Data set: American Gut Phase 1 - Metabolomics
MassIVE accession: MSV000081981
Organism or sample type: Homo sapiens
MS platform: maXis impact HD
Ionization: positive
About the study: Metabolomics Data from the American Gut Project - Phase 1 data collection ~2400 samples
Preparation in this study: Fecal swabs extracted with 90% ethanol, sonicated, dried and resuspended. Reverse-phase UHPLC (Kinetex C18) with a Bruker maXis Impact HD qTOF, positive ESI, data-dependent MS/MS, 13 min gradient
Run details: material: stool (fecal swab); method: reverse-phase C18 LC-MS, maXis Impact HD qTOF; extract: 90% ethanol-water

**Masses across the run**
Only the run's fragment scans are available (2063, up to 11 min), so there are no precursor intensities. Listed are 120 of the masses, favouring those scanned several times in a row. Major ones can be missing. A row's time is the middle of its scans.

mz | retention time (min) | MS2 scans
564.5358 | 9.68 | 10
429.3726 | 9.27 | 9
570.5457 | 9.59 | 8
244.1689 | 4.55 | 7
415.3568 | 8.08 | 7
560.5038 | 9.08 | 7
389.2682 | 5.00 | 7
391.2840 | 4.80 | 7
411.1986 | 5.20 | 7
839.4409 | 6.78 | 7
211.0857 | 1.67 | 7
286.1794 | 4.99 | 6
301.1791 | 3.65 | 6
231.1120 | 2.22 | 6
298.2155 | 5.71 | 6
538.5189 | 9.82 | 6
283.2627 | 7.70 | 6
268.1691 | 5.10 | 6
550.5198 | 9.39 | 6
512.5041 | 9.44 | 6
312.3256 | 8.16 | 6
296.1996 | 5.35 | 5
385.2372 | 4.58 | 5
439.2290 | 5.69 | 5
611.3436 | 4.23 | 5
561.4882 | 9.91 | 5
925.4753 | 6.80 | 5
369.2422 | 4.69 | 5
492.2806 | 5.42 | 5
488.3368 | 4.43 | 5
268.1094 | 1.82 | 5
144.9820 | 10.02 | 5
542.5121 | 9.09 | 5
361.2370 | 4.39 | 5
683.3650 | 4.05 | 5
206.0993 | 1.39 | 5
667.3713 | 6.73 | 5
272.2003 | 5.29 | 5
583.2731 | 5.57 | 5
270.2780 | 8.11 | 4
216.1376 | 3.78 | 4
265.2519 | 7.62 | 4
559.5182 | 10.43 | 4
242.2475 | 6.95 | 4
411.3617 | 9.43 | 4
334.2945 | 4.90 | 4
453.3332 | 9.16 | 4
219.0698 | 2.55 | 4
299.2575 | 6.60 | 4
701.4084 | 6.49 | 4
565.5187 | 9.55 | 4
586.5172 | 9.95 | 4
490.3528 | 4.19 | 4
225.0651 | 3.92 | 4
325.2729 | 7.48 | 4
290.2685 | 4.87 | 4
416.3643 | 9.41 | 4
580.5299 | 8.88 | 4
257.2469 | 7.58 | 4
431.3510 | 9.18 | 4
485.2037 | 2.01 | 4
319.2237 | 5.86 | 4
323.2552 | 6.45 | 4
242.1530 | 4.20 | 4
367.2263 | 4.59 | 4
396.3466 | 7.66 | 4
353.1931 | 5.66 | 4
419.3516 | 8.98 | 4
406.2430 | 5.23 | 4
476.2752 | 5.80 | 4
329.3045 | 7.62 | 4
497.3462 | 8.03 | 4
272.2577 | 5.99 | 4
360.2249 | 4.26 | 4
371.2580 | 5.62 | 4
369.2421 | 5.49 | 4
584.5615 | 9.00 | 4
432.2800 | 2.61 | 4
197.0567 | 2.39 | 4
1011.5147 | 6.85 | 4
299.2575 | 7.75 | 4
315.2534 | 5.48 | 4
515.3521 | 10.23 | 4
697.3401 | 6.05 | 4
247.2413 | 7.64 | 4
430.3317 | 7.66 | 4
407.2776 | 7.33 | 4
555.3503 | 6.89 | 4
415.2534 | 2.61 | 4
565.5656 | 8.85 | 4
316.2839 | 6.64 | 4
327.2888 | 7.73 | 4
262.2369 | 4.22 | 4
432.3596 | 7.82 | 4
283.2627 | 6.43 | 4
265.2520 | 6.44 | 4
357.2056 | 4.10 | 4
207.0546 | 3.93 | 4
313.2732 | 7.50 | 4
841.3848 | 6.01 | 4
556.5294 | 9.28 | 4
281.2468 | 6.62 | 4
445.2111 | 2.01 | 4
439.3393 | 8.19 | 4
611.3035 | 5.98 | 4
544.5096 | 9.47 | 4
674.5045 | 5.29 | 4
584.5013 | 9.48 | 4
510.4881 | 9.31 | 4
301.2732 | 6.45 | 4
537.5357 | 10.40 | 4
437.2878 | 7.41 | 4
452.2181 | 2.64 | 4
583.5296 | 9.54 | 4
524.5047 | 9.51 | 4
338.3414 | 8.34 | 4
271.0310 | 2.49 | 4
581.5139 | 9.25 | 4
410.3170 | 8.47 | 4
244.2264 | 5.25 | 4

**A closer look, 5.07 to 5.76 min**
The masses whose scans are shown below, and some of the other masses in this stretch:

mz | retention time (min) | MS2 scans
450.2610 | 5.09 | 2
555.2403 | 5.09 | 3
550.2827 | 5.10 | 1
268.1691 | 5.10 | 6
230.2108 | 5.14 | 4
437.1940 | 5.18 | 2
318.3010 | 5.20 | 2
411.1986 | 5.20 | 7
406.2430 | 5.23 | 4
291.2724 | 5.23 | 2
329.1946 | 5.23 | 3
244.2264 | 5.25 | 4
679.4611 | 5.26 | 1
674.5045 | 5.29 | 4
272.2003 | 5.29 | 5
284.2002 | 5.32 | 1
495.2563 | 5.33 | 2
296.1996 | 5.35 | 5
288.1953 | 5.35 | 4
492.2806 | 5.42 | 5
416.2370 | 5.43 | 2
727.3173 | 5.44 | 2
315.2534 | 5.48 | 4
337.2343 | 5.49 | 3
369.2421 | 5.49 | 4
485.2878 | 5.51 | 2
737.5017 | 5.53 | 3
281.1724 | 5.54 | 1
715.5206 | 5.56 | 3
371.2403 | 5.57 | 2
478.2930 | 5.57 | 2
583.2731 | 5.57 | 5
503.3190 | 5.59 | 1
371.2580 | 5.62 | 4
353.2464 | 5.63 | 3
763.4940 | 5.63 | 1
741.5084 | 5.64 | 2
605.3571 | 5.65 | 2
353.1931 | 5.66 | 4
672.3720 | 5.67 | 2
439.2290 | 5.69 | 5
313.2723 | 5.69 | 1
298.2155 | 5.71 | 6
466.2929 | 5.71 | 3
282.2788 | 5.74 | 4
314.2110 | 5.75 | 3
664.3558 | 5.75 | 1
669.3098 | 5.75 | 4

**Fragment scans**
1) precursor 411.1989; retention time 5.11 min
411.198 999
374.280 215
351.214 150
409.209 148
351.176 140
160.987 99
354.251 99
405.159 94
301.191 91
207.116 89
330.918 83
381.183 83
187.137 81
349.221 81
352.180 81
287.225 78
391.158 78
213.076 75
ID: Best ion formula, uncertain: C19H32NaO8+. This scan alone may not settle the call.

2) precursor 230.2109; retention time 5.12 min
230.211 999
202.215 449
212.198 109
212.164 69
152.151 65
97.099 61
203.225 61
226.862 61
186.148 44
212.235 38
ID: Best ion formula, uncertain: C13H28NO2+.
Fragment ions: 230.211 C13H28NO2+ precursor | 202.215 C12H28NO+ loss of CO | 186.148 C10H20NO2+ loss of C3H8

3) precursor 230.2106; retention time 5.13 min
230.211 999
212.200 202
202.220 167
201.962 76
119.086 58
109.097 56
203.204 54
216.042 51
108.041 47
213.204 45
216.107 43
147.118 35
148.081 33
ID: Best ion formula, uncertain: C13H28NO2+.

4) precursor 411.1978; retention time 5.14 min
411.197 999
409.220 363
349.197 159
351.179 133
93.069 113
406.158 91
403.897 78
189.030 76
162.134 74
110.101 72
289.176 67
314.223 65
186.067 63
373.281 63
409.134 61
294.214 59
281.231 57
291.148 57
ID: Best ion formula, uncertain: C19H32NaO8+.

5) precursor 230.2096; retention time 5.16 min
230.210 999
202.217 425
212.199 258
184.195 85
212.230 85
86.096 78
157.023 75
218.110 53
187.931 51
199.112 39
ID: Losses from the precursor: H2O to 212.199. Fragments with one fitting formula: 86.096 C5H12N+. Commonly read as 86.096 (leucine or isoleucine immonium), though other structures fit.

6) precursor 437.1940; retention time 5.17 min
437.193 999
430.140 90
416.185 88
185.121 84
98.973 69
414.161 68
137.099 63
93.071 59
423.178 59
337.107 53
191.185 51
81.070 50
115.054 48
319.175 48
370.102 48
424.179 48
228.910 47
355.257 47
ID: Best ion formula, uncertain: C24H30NaO6+. This scan alone may not settle the call.

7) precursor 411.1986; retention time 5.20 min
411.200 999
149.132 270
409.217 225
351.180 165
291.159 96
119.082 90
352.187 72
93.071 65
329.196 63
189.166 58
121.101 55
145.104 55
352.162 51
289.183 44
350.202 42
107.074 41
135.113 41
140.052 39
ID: Ion C19H32NaO8+, likely [M+Na]+ of C19H32O8; structure open. This scan alone may not settle the call.
Fragment ions: 411.200 C19H32NaO8+ precursor | 352.187 C19H28O6+• | 351.180 C19H27O6+ | 329.196 C17H29O6+ loss of C2H3NaO2 | 291.159 C17H23O4+ | 149.132 C11H17+ | 121.101 C9H13+

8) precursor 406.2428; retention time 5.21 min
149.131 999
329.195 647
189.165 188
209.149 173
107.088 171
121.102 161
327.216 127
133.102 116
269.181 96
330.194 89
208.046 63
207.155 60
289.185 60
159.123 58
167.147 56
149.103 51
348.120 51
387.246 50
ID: Comes out with scan 7, and together they fit one molecule, C19H32O8, as [M+Na]+ there and [M+NH4]+ here. So this ion is probably C19H36NO8+.
Chance of each structure for C19H32O8 [M+NH4]+: 11% Dihydroroseoside, CC(C=CC1(O)C(C)CC(=O)CC1(C)C)OC1OC(CO)C(O)C(O)C1O | 11% Rehmaionoside C, CC(=O)C=CC1(O)C(C)(C)CCCC1(C)OC1OC(CO)C(O)C(O)C1O | 6% CC(=O)C=CC1C(C)C(OC2OC(CO)C(O)C(O)C2O)C(O)CC1(C)C | 72% something else
Fragment ions: 329.195 C17H29O6+ loss of C2H7NO2 | 327.216 C18H31O5+ loss of CH5NO3 | 149.131 C11H17+

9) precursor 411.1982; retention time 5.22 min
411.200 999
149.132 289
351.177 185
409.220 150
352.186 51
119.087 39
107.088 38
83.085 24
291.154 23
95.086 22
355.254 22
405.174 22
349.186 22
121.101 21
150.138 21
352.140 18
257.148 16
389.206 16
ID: Losses from the precursor: C2H4O2 to 351.177. Fragments with one fitting formula: 149.132 C11H17+, 121.101 C9H13+, 95.086 C7H11+, 83.085 C6H11+.

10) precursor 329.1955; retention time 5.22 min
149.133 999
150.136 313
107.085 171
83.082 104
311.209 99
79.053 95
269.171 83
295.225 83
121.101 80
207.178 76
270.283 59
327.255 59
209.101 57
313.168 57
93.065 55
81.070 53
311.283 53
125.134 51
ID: Ion formula C17H29O6+; adduct and structure open. This scan alone may not settle the call.
Fragment ions: 209.101 C8H17O6+ | 149.133 C11H17+ | 121.101 C9H13+ | 107.085 C8H11+ | 81.070 C6H9+

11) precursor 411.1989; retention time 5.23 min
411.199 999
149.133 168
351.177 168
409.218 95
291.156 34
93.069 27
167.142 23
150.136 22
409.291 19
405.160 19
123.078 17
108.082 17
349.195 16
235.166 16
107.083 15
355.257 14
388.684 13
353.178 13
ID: Ion C19H32NaO8+, likely [M+Na]+ of C19H32O8; structure open.
Fragment ions: 411.199 C19H32NaO8+ precursor | 351.177 C17H28NaO6+ loss of C2H4O2 | 291.156 C15H24NaO4+ | 235.166 C13H24NaO2+ | 167.142 C11H19O+ | 149.133 C11H17+ | 123.078 C6H12NaO+ | 93.069 C7H9+

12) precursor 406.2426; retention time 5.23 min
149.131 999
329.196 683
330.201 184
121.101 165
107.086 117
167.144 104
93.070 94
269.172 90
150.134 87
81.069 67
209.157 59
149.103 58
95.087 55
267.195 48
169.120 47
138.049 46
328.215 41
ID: Comes out with scan 7, and the two masses fit one molecule, C19H32O8, as [M+Na]+ there and [M+NH4]+ here. So this ion is probably C19H36NO8+.
Fragment ions: 329.196 C17H29O6+ loss of C2H7NO2 | 267.195 C16H27O3+ | 149.131 C11H17+ | 121.101 C9H13+ | 107.086 C8H11+ | 93.070 C7H9+ | 81.069 C6H9+

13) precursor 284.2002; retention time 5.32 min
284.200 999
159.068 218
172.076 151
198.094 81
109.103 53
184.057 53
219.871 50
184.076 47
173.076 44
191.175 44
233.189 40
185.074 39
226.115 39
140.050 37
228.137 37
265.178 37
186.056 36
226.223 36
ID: Ion formula C19H26NO+; adduct and structure open.

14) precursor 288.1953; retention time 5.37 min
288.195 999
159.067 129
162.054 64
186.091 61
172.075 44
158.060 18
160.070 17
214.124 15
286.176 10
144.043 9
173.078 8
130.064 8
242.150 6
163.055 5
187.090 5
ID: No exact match. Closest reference: a known compound, CCCCCCCCCc1c(C)c(O)c2ccccc2[n+]1[O-] ([M+H]+ 302.2115), shifted by -14.0157 (-CH2). (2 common, 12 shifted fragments) Ion C18H26NO2+, neutral C18H25NO2. Reads as one CH2 fewer (demethylated form or lower homolog). The link is tentative.
Fragment ions: 288.195 C18H26NO2+ precursor | 186.091 C12H12NO+ | 172.075 C11H10NO+ | 162.054 C9H8NO2+ | 159.067 C10H9NO+• | 158.060 C10H8NO+ | 144.043 C9H6NO+ | 130.064 C9H8N+

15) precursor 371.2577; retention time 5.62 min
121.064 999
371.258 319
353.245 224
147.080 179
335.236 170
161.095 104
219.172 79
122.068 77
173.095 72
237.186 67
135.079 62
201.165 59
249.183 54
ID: Ion formula C24H35O3+; adduct and structure open.
Fragment ions: 371.258 C24H35O3+ precursor | 353.245 C24H33O2+ loss of H2O | 335.236 C24H31O+ loss of 2 H2O | 249.183 C16H25O2+ | 173.095 C12H13O+ | 161.095 C11H13O+ | 147.080 C10H11O+ | 135.079 C9H11O+ | 121.064 C8H9O+

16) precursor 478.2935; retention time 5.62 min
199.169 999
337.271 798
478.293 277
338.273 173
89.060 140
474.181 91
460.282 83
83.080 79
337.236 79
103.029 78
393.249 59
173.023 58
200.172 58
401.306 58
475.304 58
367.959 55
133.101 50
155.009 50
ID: LPE 18:2, C23H44NO7P, [M+H]+; lysophosphatidylethanolamine by its class-specific fragments.
Fragment ions: 478.293 C23H45NO7P+ precursor | 460.282 C23H43NO6P+ loss of H2O | 337.271 C21H37O3+ | 337.236 C20H33O4+ | 199.169 C12H23O2+ | 155.009 C3H8O5P+ | 133.101 C10H13+ | 89.060 C4H9O2+

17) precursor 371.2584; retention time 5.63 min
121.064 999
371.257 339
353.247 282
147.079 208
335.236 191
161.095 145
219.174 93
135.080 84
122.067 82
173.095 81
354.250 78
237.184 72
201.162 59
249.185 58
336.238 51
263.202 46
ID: Ion formula C24H35O3+; adduct and structure open.
Fragment ions: 371.257 C24H35O3+ precursor | 353.247 C24H33O2+ loss of H2O | 335.236 C24H31O+ loss of 2 H2O | 249.185 C16H25O2+ | 237.184 C15H25O2+ | 219.174 C15H23O+ | 201.162 C15H21+ | 173.095 C12H13O+ | 161.095 C11H13O+ | 147.079 C10H11O+ | 135.080 C9H11O+ | 121.064 C8H9O+

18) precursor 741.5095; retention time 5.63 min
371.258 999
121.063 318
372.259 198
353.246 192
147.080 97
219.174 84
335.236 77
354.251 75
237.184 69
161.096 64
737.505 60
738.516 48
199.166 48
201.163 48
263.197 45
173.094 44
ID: Ion formula C48H69O6+; adduct and structure open.
Fragment ions: 371.258 C24H35O3+ | 353.246 C24H33O2+ | 335.236 C24H31O+ | 237.184 C15H25O2+ | 219.174 C15H23O+ | 201.163 C15H21+ | 161.096 C11H13O+ | 147.080 C10H11O+

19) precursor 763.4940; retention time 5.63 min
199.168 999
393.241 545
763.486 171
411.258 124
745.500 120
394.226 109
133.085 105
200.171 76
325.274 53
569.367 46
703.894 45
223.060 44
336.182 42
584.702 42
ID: Ion formula C48H68NaO6+; adduct and structure open. This ion alone may not settle the call.
Fragment ions: 763.486 C48H68NaO6+ precursor | 325.274 C20H37O3+ | 223.060 C11H11O5+ | 199.168 C12H23O2+

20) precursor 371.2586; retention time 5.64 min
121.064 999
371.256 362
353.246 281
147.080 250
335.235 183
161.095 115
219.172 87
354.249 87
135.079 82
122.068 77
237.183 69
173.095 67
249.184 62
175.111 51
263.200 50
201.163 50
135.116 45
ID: Ion formula C24H35O3+; adduct and structure open.
Fragment ions: 371.256 C24H35O3+ precursor | 353.246 C24H33O2+ loss of H2O | 335.235 C24H31O+ loss of 2 H2O | 263.200 C17H27O2+ | 249.184 C16H25O2+ | 237.183 C15H25O2+ | 201.163 C15H21+ | 175.111 C12H15O+ | 173.095 C12H13O+ | 161.095 C11H13O+ | 147.080 C10H11O+ | 135.116 C10H15+ | 121.064 C8H9O+

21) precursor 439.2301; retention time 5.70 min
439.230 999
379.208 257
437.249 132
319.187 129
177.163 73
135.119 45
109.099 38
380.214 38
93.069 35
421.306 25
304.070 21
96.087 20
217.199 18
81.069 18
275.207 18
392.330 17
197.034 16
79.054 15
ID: Ion C21H36NaO8+, likely [M+Na]+ of C21H36O8; structure open.
Fragment ions: 439.230 C21H36NaO8+ precursor | 379.208 C19H32NaO6+ loss of C2H4O2 | 319.187 C17H28NaO4+ | 177.163 C13H21+ | 93.069 C7H9+ | 81.069 C6H9+ | 79.054 C6H7+

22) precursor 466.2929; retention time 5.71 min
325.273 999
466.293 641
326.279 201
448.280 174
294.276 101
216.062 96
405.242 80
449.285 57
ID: [M+H]+ of LPE 17:1, C22H44NO7P (rule-based lipid annotation).
Fragment ions: 466.293 C22H45NO7P+ precursor | 448.280 C22H43NO6P+ loss of H2O | 325.273 C20H37O3+ | 216.062 C5H15NO6P+

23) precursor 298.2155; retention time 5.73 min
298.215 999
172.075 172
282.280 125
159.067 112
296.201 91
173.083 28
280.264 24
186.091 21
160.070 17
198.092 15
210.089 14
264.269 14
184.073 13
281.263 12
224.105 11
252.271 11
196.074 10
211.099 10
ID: Ion C20H28NO+, likely [M+H]+ of C20H27NO; structure open.
Fragment ions: 298.215 C20H28NO+ precursor | 186.091 C12H12NO+ | 173.083 C11H11NO+• | 172.075 C11H10NO+ | 159.067 C10H9NO+•

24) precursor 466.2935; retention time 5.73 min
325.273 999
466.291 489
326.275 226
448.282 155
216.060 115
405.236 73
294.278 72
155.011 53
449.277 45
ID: Lipid: LPE 17:1 (C22H44NO7P, [M+H]+).
Fragment ions: 466.291 C22H45NO7P+ precursor | 448.282 C22H43NO6P+ loss of H2O | 325.273 C20H37O3+ | 294.278 C19H36NO+ | 155.011 C3H8O5P+

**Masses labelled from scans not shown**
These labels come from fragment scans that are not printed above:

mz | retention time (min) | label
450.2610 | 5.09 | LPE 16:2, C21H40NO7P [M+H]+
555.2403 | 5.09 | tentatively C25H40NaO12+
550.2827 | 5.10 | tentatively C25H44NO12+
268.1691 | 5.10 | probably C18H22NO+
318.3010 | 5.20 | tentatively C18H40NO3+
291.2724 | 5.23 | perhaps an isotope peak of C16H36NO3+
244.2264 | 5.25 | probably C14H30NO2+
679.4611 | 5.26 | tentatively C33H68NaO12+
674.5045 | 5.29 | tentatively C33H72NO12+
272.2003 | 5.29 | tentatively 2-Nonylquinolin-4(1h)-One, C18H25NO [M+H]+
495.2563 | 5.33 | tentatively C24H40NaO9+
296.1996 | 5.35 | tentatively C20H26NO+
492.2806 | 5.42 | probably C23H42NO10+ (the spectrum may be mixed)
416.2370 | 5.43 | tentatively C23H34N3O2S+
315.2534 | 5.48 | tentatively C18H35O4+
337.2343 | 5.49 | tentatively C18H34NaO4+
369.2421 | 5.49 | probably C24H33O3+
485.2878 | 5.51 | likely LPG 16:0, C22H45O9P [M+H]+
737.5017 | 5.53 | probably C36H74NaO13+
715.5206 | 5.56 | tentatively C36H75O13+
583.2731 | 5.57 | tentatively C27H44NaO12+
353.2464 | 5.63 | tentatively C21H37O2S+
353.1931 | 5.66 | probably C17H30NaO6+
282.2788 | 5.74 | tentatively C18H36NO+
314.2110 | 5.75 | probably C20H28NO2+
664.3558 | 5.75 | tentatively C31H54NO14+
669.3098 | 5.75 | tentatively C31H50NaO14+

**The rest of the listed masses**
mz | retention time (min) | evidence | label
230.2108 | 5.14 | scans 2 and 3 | tentatively C13H28NO2+
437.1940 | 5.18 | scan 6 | tentatively C24H30NaO6+
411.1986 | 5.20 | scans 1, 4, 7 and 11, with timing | probably [M+Na]+ of the molecule that gives 406.2430 (C19H32O8)
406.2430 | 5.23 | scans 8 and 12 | probably C19H32O8 [M+NH4]+
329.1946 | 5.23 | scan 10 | probably C17H29O6+
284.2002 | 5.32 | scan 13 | probably C19H26NO+
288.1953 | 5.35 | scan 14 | probably C18H25NO2 [M+H]+
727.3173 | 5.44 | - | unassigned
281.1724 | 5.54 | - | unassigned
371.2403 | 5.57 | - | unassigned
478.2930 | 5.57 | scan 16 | LPE 18:2, C23H44NO7P [M+H]+
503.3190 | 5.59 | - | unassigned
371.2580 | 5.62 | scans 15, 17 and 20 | C24H35O3+
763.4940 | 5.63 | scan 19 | probably C48H68NaO6+
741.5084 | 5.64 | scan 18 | C48H69O6+
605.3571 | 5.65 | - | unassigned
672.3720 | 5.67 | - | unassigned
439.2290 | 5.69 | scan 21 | probably C21H36O8 [M+Na]+
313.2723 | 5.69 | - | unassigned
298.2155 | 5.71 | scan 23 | probably C20H27NO [M+H]+
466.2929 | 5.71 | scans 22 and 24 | LPE 17:1, C22H44NO7P [M+H]+

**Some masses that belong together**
- At 5.23 min, 2 masses probably come from one molecule, C19H32O8: 406.2430 [M+NH4]+ and 411.1986 [M+Na]+.